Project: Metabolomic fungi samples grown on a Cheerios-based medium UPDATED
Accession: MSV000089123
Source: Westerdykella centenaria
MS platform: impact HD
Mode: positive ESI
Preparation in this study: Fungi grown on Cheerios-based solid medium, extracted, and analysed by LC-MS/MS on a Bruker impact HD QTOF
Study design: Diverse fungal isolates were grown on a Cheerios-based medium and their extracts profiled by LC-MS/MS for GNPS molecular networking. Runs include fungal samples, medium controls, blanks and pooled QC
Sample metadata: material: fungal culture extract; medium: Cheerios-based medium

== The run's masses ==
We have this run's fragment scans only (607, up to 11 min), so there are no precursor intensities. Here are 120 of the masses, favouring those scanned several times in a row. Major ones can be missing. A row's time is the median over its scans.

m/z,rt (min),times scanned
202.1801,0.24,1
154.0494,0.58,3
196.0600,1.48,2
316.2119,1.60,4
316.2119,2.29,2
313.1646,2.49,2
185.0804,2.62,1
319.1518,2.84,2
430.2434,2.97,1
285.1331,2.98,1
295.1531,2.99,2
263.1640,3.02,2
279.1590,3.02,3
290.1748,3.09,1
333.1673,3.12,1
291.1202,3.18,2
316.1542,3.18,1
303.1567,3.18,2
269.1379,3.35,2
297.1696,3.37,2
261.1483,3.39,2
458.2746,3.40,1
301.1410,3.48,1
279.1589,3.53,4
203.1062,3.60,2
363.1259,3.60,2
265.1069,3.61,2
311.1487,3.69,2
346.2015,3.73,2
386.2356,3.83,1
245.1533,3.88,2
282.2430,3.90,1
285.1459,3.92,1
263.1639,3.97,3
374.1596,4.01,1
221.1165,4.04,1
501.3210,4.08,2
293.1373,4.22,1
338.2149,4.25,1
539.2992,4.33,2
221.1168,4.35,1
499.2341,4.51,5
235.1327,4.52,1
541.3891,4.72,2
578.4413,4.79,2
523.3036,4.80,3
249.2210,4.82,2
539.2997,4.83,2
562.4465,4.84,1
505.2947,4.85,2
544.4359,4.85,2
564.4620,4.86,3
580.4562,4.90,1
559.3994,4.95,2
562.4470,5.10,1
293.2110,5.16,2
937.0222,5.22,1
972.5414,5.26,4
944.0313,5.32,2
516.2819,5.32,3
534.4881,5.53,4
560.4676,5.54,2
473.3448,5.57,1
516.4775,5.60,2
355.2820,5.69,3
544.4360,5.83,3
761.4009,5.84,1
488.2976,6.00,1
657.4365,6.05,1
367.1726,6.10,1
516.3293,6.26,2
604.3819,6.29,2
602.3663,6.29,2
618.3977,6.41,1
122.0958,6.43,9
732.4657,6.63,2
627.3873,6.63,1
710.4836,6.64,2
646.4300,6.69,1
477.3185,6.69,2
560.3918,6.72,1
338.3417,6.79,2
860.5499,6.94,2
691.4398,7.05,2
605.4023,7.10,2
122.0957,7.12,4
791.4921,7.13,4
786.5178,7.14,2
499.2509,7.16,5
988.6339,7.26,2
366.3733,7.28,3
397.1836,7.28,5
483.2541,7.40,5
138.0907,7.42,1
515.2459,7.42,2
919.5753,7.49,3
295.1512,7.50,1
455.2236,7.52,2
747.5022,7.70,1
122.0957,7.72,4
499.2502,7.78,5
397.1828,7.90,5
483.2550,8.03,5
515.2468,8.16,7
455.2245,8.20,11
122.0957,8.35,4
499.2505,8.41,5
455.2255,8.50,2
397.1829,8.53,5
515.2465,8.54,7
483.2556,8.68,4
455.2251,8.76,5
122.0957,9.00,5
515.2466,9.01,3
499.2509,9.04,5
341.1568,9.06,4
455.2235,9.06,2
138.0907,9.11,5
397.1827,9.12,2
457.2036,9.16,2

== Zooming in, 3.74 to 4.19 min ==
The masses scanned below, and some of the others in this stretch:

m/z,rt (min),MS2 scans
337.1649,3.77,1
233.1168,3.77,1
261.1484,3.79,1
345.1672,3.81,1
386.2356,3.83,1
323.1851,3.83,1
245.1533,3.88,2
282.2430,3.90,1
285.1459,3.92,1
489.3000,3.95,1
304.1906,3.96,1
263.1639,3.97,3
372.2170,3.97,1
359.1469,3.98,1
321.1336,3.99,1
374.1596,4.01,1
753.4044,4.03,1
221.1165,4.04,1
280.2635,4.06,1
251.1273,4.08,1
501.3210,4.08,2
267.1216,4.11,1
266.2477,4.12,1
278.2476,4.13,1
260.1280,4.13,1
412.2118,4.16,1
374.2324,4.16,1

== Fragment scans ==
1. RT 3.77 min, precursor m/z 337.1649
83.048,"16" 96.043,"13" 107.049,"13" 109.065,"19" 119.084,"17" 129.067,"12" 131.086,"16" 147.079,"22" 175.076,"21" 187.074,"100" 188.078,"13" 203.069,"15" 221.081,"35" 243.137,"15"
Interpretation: Ion formula probably C18H25O6+. (p = 0.60).
Fragment ions: 243.137 C16H19O2+ (C2H6O4 lost); 221.081 C12H13O4+; 203.069 C12H11O3+; 187.074 C12H11O2+; 175.076 C11H11O2+; 147.079 C10H11O+; 131.086 C10H11+; 119.084 C9H11+; 109.065 C7H9O+; 107.049 C7H7O+; 83.048 C5H7O+

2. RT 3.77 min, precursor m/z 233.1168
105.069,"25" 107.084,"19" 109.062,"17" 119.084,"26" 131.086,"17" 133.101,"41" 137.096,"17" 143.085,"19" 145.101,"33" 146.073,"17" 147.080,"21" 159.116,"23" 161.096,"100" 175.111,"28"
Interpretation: Composition C14H17O3+; not identified further. (p = 0.99).
Fragment ions: 175.111 C12H15O+ (C2H2O2 lost); 161.096 C11H13O+ (C3H4O2 lost); 159.116 C12H15+ (C2H2O3 lost); 147.080 C10H11O+ (C4H6O2 lost); 146.073 C10H10O+•; 145.101 C11H13+ (C3H4O3 lost); 143.085 C11H11+ (C3H6O3 lost); 137.096 C9H13O+ (C5H4O2 lost); 133.101 C10H13+; 131.086 C10H11+; 119.084 C9H11+; 107.084 C8H11+; 105.069 C8H9+

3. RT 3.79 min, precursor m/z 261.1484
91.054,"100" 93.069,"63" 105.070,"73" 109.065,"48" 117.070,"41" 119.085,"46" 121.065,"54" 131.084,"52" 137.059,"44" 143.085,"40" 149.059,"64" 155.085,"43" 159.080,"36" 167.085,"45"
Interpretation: Composition C16H21O3+; not identified further. (p = 1.00).
Fragment ions: 167.085 C13H11+; 159.080 C11H11O+; 155.085 C12H11+; 149.059 C9H9O2+; 143.085 C11H11+; 131.084 C10H11+; 121.065 C8H9O+; 119.085 C9H11+; 117.070 C9H9+; 109.065 C7H9O+; 105.070 C8H9+; 93.069 C7H9+; 91.054 C7H7+

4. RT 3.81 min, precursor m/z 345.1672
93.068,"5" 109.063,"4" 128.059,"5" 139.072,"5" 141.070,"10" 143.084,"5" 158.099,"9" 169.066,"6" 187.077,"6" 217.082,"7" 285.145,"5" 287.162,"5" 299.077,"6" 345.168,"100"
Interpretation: Ion formula probably C18H26NaO5+. (p = 0.58).
Fragment ions: 345.168 C18H26NaO5+ (precursor); 285.145 C16H22NaO3+ (C2H4O2 lost); 217.082 C11H14NaO3+; 141.070 C11H9+; 139.072 C6H12NaO2+; 109.063 C5H10NaO+

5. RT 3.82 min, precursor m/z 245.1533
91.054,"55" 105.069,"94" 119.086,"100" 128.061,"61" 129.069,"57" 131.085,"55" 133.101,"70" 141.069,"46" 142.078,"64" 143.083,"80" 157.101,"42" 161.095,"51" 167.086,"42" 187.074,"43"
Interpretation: Composition C16H21O2+; not identified further. (p = 0.99).
Fragment ions: 187.074 C12H11O2+ (C4H10 lost); 167.086 C13H11+; 161.095 C11H13O+ (C5H8O lost); 157.101 C12H13+ (C4H8O2 lost); 142.078 C11H10+•; 141.069 C11H9+; 133.101 C10H13+; 131.085 C10H11+; 129.069 C10H9+; 128.061 C10H8+•; 119.086 C9H11+; 105.069 C8H9+; 91.054 C7H7+

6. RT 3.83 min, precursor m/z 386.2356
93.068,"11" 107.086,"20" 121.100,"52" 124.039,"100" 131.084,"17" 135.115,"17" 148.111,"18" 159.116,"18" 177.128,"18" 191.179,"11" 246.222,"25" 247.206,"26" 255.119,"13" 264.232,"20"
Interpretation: By mass alone: 159.116 C12H15+, 107.086 C8H11+.

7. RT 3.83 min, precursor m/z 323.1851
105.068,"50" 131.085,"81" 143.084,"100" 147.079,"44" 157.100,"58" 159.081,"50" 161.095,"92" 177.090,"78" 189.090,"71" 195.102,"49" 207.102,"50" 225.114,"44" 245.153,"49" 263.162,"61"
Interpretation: C18H27O5+; most likely C18H26O5 as [M+H]+. No structure assigned. (p = 0.84).
Fragment ions: 263.162 C16H23O3+ (C2H4O2 lost); 245.153 C16H21O2+ (C2H6O3 lost); 207.102 C12H15O3+; 195.102 C11H15O3+; 189.090 C12H13O2+; 177.090 C11H13O2+; 161.095 C11H13O+; 159.081 C11H11O+; 157.100 C12H13+; 147.079 C10H11O+; 143.084 C11H11+; 131.085 C10H11+

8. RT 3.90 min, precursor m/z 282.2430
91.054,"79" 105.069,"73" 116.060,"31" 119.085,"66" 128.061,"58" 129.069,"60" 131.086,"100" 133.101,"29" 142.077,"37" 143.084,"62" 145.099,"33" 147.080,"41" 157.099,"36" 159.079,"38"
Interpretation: Ion formula probably C17H32NO2+. (p = 0.66).
Fragment ions: 147.080 C10H11O+; 143.084 C11H11+; 133.101 C10H13+; 131.086 C10H11+; 129.069 C10H9+; 119.085 C9H11+; 105.069 C8H9+; 91.054 C7H7+

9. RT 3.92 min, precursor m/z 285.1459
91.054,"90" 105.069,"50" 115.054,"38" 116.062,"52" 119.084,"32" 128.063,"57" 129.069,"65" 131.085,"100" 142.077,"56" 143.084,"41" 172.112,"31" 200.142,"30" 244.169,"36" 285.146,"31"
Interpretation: Composition C16H22NaO3+; not identified further. Another ion of the same compound would help confirm this. (p = 0.98).
Fragment ions: 285.146 C16H22NaO3+ (precursor); 143.084 C11H11+; 142.077 C11H10+•; 131.085 C10H11+; 129.069 C10H9+; 128.063 C10H8+•; 119.084 C9H11+; 116.062 C9H8+•; 115.054 C9H7+; 105.069 C8H9+; 91.054 C7H7+

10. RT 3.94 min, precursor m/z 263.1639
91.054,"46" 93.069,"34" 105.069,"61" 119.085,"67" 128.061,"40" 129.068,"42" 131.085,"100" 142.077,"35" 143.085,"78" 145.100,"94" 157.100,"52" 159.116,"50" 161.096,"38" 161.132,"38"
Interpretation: Composition C16H23O3+; not identified further. (p = 1.00).
Fragment ions: 161.132 C12H17+; 161.096 C11H13O+; 159.116 C12H15+; 157.100 C12H13+; 145.100 C11H13+; 143.085 C11H11+; 142.077 C11H10+•; 131.085 C10H11+; 129.068 C10H9+; 128.061 C10H8+•; 119.085 C9H11+; 105.069 C8H9+; 93.069 C7H9+; 91.054 C7H7+

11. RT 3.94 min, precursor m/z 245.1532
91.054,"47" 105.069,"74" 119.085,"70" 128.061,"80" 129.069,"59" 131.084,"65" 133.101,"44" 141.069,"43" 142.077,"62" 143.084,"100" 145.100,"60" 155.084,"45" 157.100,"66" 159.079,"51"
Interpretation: Composition C16H21O2+; not identified further. (p = 0.99).
Fragment ions: 159.079 C11H11O+ (C5H10O lost); 157.100 C12H13+ (C4H8O2 lost); 155.084 C12H11+ (C4H10O2 lost); 145.100 C11H13+; 143.084 C11H11+; 142.077 C11H10+•; 141.069 C11H9+; 133.101 C10H13+; 131.084 C10H11+; 129.069 C10H9+; 128.061 C10H8+•; 119.085 C9H11+; 105.069 C8H9+; 91.054 C7H7+

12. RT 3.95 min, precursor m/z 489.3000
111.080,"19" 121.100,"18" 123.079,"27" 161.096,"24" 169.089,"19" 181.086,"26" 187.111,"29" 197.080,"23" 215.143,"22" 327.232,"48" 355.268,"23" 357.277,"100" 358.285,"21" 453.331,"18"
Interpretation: Unknown.

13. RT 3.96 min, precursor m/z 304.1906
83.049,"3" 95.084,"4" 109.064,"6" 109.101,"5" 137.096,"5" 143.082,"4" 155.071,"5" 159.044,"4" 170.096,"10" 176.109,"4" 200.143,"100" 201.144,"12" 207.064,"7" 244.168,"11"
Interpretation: Composition C18H26NO3+; not identified further. (p = 0.96).
Fragment ions: 244.168 C16H22NO+ (C2H4O2 lost); 200.143 C14H18N+; 170.096 C12H12N+; 155.071 C8H11O3+; 137.096 C9H13O+; 109.101 C8H13+; 109.064 C7H9O+

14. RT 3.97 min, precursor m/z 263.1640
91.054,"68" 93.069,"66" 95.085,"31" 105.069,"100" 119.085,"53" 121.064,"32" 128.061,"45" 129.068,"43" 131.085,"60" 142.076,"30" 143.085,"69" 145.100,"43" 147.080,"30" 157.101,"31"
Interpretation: [M+H-H2O]+ of C16H24O4; best candidate, uncertain: CC1CCCC=CC2CC(O)CC2C(O)C=CC(=O)O1. (p = 0.66).
Fragment ions: 157.101 C12H13+; 147.080 C10H11O+; 145.100 C11H13+; 143.085 C11H11+; 142.076 C11H10+•; 131.085 C10H11+; 128.061 C10H8+•; 121.064 C8H9O+; 119.085 C9H11+; 105.069 C8H9+; 95.085 C7H11+; 93.069 C7H9+; 91.054 C7H7+
Chance of each structure for C16H24O4 [M+H-H2O]+: CC1CCCC=CC2CC(O)CC2C(O)C=CC(=O)O1 (0.66); not listed (0.34)

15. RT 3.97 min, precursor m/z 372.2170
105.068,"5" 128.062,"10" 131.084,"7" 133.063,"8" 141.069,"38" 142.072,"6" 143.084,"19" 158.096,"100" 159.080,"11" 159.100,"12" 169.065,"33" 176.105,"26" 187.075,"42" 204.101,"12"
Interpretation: By mass alone: 158.096 C11H12N+, 141.069 C11H9+.

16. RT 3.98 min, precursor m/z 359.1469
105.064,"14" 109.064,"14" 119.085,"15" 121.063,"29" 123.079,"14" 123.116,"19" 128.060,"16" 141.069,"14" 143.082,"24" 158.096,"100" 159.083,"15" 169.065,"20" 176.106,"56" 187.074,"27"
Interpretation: By mass alone: 158.096 C11H12N+, 123.116 C9H15+, 119.085 C9H11+.

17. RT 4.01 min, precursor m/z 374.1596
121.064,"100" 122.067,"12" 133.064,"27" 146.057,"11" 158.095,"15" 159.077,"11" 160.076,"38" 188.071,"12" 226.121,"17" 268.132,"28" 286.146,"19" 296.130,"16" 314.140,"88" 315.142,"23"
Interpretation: C20H24NO6+; most likely C20H23NO6 as [M+H]+. No structure assigned. (p = 0.77).
Fragment ions: 314.140 C18H20NO4+ (C2H4O2 lost); 296.130 C18H18NO3+ (C2H6O3 lost); 268.132 C17H18NO2+; 226.121 C15H16NO+; 188.071 C11H10NO2+; 160.076 C10H10NO+; 158.095 C11H12N+; 133.064 C9H9O+; 121.064 C8H9O+

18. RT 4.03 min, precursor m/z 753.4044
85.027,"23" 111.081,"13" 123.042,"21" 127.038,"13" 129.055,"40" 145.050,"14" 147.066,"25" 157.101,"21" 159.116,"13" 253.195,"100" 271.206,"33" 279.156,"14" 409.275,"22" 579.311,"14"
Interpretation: Ion formula probably C39H61O14+. (p = 0.61).
Fragment ions: 579.311 C31H47O10+; 409.275 C27H37O3+; 279.156 C16H23O4+; 271.206 C19H27O+; 253.195 C19H25+; 159.116 C12H15+; 157.101 C12H13+; 147.066 C6H11O4+; 145.050 C6H9O4+; 129.055 C6H9O3+; 127.038 C6H7O3+; 111.081 C7H11O+; 85.027 C4H5O2+

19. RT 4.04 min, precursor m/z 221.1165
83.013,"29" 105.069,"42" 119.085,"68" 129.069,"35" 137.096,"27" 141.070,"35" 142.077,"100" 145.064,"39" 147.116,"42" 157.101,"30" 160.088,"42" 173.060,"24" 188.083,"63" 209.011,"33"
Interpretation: C13H17O3+; most likely C13H16O3 as [M+H]+. No structure assigned. (p = 0.84).
Fragment ions: 188.083 C12H12O2+•; 173.060 C11H9O2+; 160.088 C11H12O+•; 157.101 C12H13+ (CH2O2 + H2O lost); 147.116 C11H15+ (C2H2O3 lost); 145.064 C10H9O+ (C3H8O2 lost); 142.077 C11H10+•; 141.070 C11H9+; 137.096 C9H13O+ (C4H4O2 lost); 129.069 C10H9+ (C3H8O3 lost); 119.085 C9H11+; 105.069 C8H9+; 83.013 C4H3O2+
Chance of each structure for C13H16O3 [M+H]+: CC=C(C)C=C(C)c1cc(O)c(C)c(=O)o1 (in silico) (0.12); CC=C(C)C=Cc1oc(=O)c(C)c(O)c1C (in silico) (0.04); 6-hydroxy-3,4,5,7-tetramethyl-3,4-dihydroisochromen-8-one, CC1=C(O)C(C)=C2C(=COC(C)C2C)C1=O (0.03); not listed (0.81)

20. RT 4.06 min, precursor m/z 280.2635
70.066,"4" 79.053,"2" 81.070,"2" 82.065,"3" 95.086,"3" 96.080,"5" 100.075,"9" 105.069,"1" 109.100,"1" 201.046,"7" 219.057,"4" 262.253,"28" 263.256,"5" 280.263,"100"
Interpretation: Composition C18H34NO+; not identified further. (p = 0.99).
Fragment ions: 280.263 C18H34NO+ (precursor); 262.253 C18H32N+ (H2O lost); 109.100 C8H13+; 105.069 C8H9+; 100.075 C5H10NO+; 96.080 C6H10N+; 95.086 C7H11+; 82.065 C5H8N+; 81.070 C6H9+; 79.053 C6H7+; 70.066 C4H8N+

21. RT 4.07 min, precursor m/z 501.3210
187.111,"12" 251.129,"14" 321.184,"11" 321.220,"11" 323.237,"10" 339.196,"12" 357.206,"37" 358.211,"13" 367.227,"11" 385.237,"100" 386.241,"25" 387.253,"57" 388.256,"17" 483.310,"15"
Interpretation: Ion formula probably C30H45O6+. (p = 0.86).
Fragment ions: 483.310 C30H43O5+ (H2O lost); 387.253 C24H35O4+; 385.237 C24H33O4+; 367.227 C24H31O3+; 357.206 C22H29O4+; 339.196 C22H27O3+; 323.237 C23H31O+; 321.220 C23H29O+; 251.129 C14H19O4+; 187.111 C13H15O+

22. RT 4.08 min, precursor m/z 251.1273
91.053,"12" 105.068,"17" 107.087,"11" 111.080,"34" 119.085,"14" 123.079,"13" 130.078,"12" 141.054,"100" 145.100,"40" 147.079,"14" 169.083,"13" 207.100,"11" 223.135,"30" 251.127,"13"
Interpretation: C14H19O4+; most likely C14H18O4 as [M+H]+. No structure assigned. (p = 0.84).
Fragment ions: 251.127 C14H19O4+ (precursor); 207.100 C12H15O3+ (C2H4O lost); 147.079 C10H11O+; 141.054 C7H9O3+; 130.078 C10H10+•; 119.085 C9H11+; 111.080 C7H11O+; 91.053 C7H7+
Chance of each structure: COc1cc(C(C)(O)C=C(C)C(C)O)oc(=O)c1C as [M+H-H2O]+ (0.09); Phomapyrone G, COc1cc(C(C)=CC2(C)OC2C)oc(=O)c1C as [M+H]+ (0.03); not listed (0.88)

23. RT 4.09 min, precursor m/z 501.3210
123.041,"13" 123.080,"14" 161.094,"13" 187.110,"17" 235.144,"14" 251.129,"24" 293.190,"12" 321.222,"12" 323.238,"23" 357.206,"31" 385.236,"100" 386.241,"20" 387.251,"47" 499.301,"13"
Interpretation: Ion formula probably C30H45O6+. (p = 0.61).
Fragment ions: 387.251 C24H35O4+; 385.236 C24H33O4+; 357.206 C22H29O4+; 323.238 C23H31O+; 321.222 C23H29O+; 293.190 C21H25O+; 251.129 C14H19O4+; 187.110 C13H15O+

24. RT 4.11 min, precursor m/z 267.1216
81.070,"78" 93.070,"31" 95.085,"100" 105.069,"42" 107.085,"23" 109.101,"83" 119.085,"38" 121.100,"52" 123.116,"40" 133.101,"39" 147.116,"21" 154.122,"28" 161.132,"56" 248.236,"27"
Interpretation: Ion formula probably C14H19O5+. (p = 0.58).
Fragment ions: 161.132 C12H17+; 147.116 C11H15+; 133.101 C10H13+; 123.116 C9H15+; 121.100 C9H13+; 119.085 C9H11+; 109.101 C8H13+; 107.085 C8H11+; 105.069 C8H9+; 95.085 C7H11+; 93.070 C7H9+; 81.070 C6H9+

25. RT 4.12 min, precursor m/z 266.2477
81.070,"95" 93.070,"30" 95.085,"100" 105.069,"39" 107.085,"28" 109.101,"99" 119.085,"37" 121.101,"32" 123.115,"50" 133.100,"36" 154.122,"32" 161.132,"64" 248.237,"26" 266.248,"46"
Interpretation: Composition C17H32NO+; not identified further. (p = 0.97).
Fragment ions: 266.248 C17H32NO+ (precursor); 248.237 C17H30N+ (H2O lost); 154.122 C9H16NO+; 133.100 C10H13+; 123.115 C9H15+; 121.101 C9H13+; 119.085 C9H11+; 109.101 C8H13+; 107.085 C8H11+; 105.069 C8H9+; 95.085 C7H11+; 93.070 C7H9+; 81.070 C6H9+

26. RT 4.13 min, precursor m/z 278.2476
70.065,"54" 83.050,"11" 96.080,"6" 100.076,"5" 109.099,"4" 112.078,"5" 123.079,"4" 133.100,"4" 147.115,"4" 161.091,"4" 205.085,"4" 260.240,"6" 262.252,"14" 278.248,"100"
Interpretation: C18H32NO+; most likely C18H31NO as [M+H]+. No structure assigned. (p = 0.74).
Fragment ions: 278.248 C18H32NO+ (precursor); 133.100 C10H13+; 100.076 C5H10NO+; 96.080 C6H10N+; 83.050 C5H7O+; 70.065 C4H8N+
Chance of each structure for C18H31NO [M+H]+: Lepadin B, CCCCC=CC=CC1CCCC2NC(C)C(O)CC12 (0.14); CCC=CC1C=CC2CCCC2C1CCC(O)C(C)N (0.06); not listed (0.80)

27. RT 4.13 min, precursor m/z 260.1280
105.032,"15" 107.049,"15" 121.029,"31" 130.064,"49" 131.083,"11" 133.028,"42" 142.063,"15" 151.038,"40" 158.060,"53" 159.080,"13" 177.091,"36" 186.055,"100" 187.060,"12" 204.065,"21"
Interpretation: Mass differences fit C4H8 to 204.065. Formula candidates: C15H18NO3+ 0.83. The first would be C15H17NO3 as [M+H]+. Under C15H18NO3+: assigned ions: 204.065 C11H10NO3+, 186.055 C11H8NO2+, 177.091 C11H13O2+, 159.080 C11H11O+, 158.060 C10H8NO+, 151.038 C8H7O3+, 133.028 C8H5O2+, 130.064 C9H8N+, 121.029 C7H5O2+, 107.049 C7H7O+.

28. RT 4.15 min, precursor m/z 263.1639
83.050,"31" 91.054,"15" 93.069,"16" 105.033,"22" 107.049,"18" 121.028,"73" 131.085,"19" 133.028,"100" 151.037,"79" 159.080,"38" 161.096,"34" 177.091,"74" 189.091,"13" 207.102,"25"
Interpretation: Composition C16H23O3+; not identified further. (p = 0.97).
Fragment ions: 207.102 C12H15O3+ (C4H8 lost); 189.091 C12H13O2+ (C4H10O lost); 177.091 C11H13O2+ (C5H10O lost); 161.096 C11H13O+; 159.080 C11H11O+; 151.037 C8H7O3+; 133.028 C8H5O2+; 131.085 C10H11+; 121.028 C7H5O2+; 107.049 C7H7O+; 105.033 C7H5O+; 93.069 C7H9+; 91.054 C7H7+; 83.050 C5H7O+

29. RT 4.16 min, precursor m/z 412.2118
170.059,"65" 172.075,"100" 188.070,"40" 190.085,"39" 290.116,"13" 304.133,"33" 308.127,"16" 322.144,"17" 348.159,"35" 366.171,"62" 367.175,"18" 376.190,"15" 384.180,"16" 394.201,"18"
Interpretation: C24H30NO5+; most likely C24H29NO5 as [M+H]+. No structure assigned. (p = 0.81).
Fragment ions: 394.201 C24H28NO4+ (H2O lost); 384.180 C22H26NO5+ (C2H4 lost); 376.190 C24H26NO3+ (2 H2O lost); 366.171 C22H24NO4+ (C2H6O lost); 348.159 C22H22NO3+; 322.144 C20H20NO3+ (C4H10O2 lost); 308.127 C19H18NO3+; 290.116 C16H18O5+•; 190.085 C11H12NO2+; 188.070 C11H10NO2+; 172.075 C11H10NO+; 170.059 C11H8NO+

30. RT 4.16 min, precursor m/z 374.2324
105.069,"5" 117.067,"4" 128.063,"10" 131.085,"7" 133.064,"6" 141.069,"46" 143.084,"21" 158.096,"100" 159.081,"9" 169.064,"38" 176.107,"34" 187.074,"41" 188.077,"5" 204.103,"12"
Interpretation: C22H32NO4+; most likely C22H31NO4 as [M+H]+. No structure assigned. (p = 0.84).
Fragment ions: 204.103 C12H14NO2+; 187.074 C12H11O2+; 176.107 C11H14NO+; 169.064 C12H9O+; 158.096 C11H12N+; 141.069 C11H9+; 133.064 C9H9O+; 131.085 C10H11+; 128.063 C10H8+•; 105.069 C8H9+

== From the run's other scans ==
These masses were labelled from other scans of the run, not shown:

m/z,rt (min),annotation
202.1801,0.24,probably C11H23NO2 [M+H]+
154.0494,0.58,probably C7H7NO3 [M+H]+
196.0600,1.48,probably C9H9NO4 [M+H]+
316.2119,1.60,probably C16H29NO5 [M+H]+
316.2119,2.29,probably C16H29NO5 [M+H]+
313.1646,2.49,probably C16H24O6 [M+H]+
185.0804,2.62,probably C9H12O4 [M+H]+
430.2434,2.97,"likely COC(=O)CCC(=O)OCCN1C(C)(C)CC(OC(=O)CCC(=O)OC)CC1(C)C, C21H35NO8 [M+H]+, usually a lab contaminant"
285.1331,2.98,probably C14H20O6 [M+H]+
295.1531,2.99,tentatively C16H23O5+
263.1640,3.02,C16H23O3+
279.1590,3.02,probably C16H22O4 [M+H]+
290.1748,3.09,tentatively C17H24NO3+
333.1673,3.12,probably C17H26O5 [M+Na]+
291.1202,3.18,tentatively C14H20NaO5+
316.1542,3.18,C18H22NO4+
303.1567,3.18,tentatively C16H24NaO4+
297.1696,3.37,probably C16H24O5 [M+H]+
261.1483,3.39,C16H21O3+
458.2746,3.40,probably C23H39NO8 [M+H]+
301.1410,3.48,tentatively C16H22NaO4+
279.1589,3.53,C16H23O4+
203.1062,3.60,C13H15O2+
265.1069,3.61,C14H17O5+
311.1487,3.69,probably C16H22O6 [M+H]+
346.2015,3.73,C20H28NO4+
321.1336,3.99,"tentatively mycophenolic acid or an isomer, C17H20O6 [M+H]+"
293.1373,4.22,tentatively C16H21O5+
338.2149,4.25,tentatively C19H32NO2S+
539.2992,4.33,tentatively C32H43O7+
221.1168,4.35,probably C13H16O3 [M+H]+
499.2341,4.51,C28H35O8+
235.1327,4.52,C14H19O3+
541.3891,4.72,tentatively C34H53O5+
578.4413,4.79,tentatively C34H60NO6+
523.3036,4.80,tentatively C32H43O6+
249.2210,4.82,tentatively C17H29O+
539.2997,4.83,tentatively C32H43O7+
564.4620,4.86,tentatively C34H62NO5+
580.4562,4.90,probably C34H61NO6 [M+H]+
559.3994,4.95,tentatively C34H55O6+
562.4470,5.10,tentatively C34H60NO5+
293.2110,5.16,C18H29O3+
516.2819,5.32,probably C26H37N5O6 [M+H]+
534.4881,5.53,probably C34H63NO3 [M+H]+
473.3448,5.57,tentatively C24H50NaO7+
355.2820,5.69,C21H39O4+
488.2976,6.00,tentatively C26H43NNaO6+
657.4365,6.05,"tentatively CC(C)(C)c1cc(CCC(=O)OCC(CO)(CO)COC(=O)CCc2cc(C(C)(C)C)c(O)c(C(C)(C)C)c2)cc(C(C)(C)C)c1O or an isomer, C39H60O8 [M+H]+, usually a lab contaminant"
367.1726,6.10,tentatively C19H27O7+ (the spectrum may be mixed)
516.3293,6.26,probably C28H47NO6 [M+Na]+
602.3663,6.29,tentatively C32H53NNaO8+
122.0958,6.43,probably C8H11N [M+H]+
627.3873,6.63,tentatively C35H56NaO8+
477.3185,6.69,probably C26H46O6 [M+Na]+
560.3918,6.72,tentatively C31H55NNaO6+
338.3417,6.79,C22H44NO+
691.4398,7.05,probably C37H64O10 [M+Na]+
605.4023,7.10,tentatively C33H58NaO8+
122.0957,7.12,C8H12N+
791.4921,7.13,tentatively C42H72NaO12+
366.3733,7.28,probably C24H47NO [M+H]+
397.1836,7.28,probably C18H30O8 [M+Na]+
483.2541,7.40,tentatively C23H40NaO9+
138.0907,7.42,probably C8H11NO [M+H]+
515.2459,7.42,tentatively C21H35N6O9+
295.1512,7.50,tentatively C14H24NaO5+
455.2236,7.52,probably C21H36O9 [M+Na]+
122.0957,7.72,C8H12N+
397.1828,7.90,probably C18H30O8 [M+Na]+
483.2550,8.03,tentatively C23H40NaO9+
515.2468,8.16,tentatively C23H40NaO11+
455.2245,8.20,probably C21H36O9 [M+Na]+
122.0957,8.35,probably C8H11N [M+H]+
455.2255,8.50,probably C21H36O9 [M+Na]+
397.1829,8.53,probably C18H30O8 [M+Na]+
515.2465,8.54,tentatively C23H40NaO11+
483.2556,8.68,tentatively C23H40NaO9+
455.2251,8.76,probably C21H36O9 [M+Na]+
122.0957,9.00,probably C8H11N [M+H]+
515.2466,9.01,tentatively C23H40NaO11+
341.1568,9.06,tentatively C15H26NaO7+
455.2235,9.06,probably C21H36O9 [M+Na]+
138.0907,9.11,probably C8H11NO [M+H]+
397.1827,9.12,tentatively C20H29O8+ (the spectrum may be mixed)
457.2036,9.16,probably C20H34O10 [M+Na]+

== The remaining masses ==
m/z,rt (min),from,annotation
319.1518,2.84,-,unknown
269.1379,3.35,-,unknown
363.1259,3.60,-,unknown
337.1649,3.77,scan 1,tentatively C18H25O6+
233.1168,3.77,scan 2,C14H17O3+
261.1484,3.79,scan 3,C16H21O3+
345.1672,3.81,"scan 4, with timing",probably [M+Na]+ of the molecule that gives 323.1851 (C18H26O5)
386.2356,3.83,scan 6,unknown
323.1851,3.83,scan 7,probably C18H26O5 [M+H]+
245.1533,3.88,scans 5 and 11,C16H21O2+
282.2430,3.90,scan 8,tentatively C17H32NO2+
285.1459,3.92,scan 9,probably C16H22NaO3+
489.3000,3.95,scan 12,unknown
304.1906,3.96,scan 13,C18H26NO3+
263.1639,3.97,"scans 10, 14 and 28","tentatively CC1CCCC=CC2CC(O)CC2C(O)C=CC(=O)O1, C16H24O4 [M+H-H2O]+"
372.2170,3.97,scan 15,unknown
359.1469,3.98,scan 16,unknown
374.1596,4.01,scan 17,probably C20H23NO6 [M+H]+
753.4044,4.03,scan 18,tentatively C39H61O14+
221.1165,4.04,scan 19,probably C13H16O3 [M+H]+
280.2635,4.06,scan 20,C18H34NO+
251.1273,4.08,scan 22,probably C14H18O4 [M+H]+
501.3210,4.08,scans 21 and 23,tentatively C30H45O6+
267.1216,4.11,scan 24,tentatively C14H19O5+
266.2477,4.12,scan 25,C17H32NO+
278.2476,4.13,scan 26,probably C18H31NO [M+H]+
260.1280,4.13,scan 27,unknown
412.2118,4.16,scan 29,probably C24H29NO5 [M+H]+
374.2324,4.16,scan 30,probably C22H31NO4 [M+H]+
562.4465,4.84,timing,probably [M+H-H2O]+ of the molecule that gives 580.4562 (C34H61NO6)
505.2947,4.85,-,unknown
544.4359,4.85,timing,probably [M+H-2H2O]+ of the molecule that gives 580.4562 (C34H61NO6)
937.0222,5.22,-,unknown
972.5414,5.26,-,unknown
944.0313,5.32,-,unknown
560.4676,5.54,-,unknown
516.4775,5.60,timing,probably [M+H-H2O]+ of the molecule that gives 534.4881 (C34H63NO3)
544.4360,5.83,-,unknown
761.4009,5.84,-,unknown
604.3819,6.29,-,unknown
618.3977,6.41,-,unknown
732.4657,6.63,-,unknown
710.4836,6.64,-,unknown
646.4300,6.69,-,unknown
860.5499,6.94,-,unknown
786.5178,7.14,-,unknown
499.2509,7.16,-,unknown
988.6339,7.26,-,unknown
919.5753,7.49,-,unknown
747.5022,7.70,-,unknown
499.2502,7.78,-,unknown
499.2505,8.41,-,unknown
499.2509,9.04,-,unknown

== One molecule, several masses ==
- At 3.83 min, 2 masses probably come from one molecule, C18H26O5: 323.1851 [M+H]+ and 345.1672 [M+Na]+.
- At 4.90 min, 3 masses probably come from one molecule, C34H61NO6: 580.4562 [M+H]+, 562.4465 [M+H-H2O]+ and 544.4359 [M+H-2H2O]+.
- At 5.53 min, 2 masses probably come from one molecule, C34H63NO3: 534.4881 [M+H]+ and 516.4775 [M+H-H2O]+.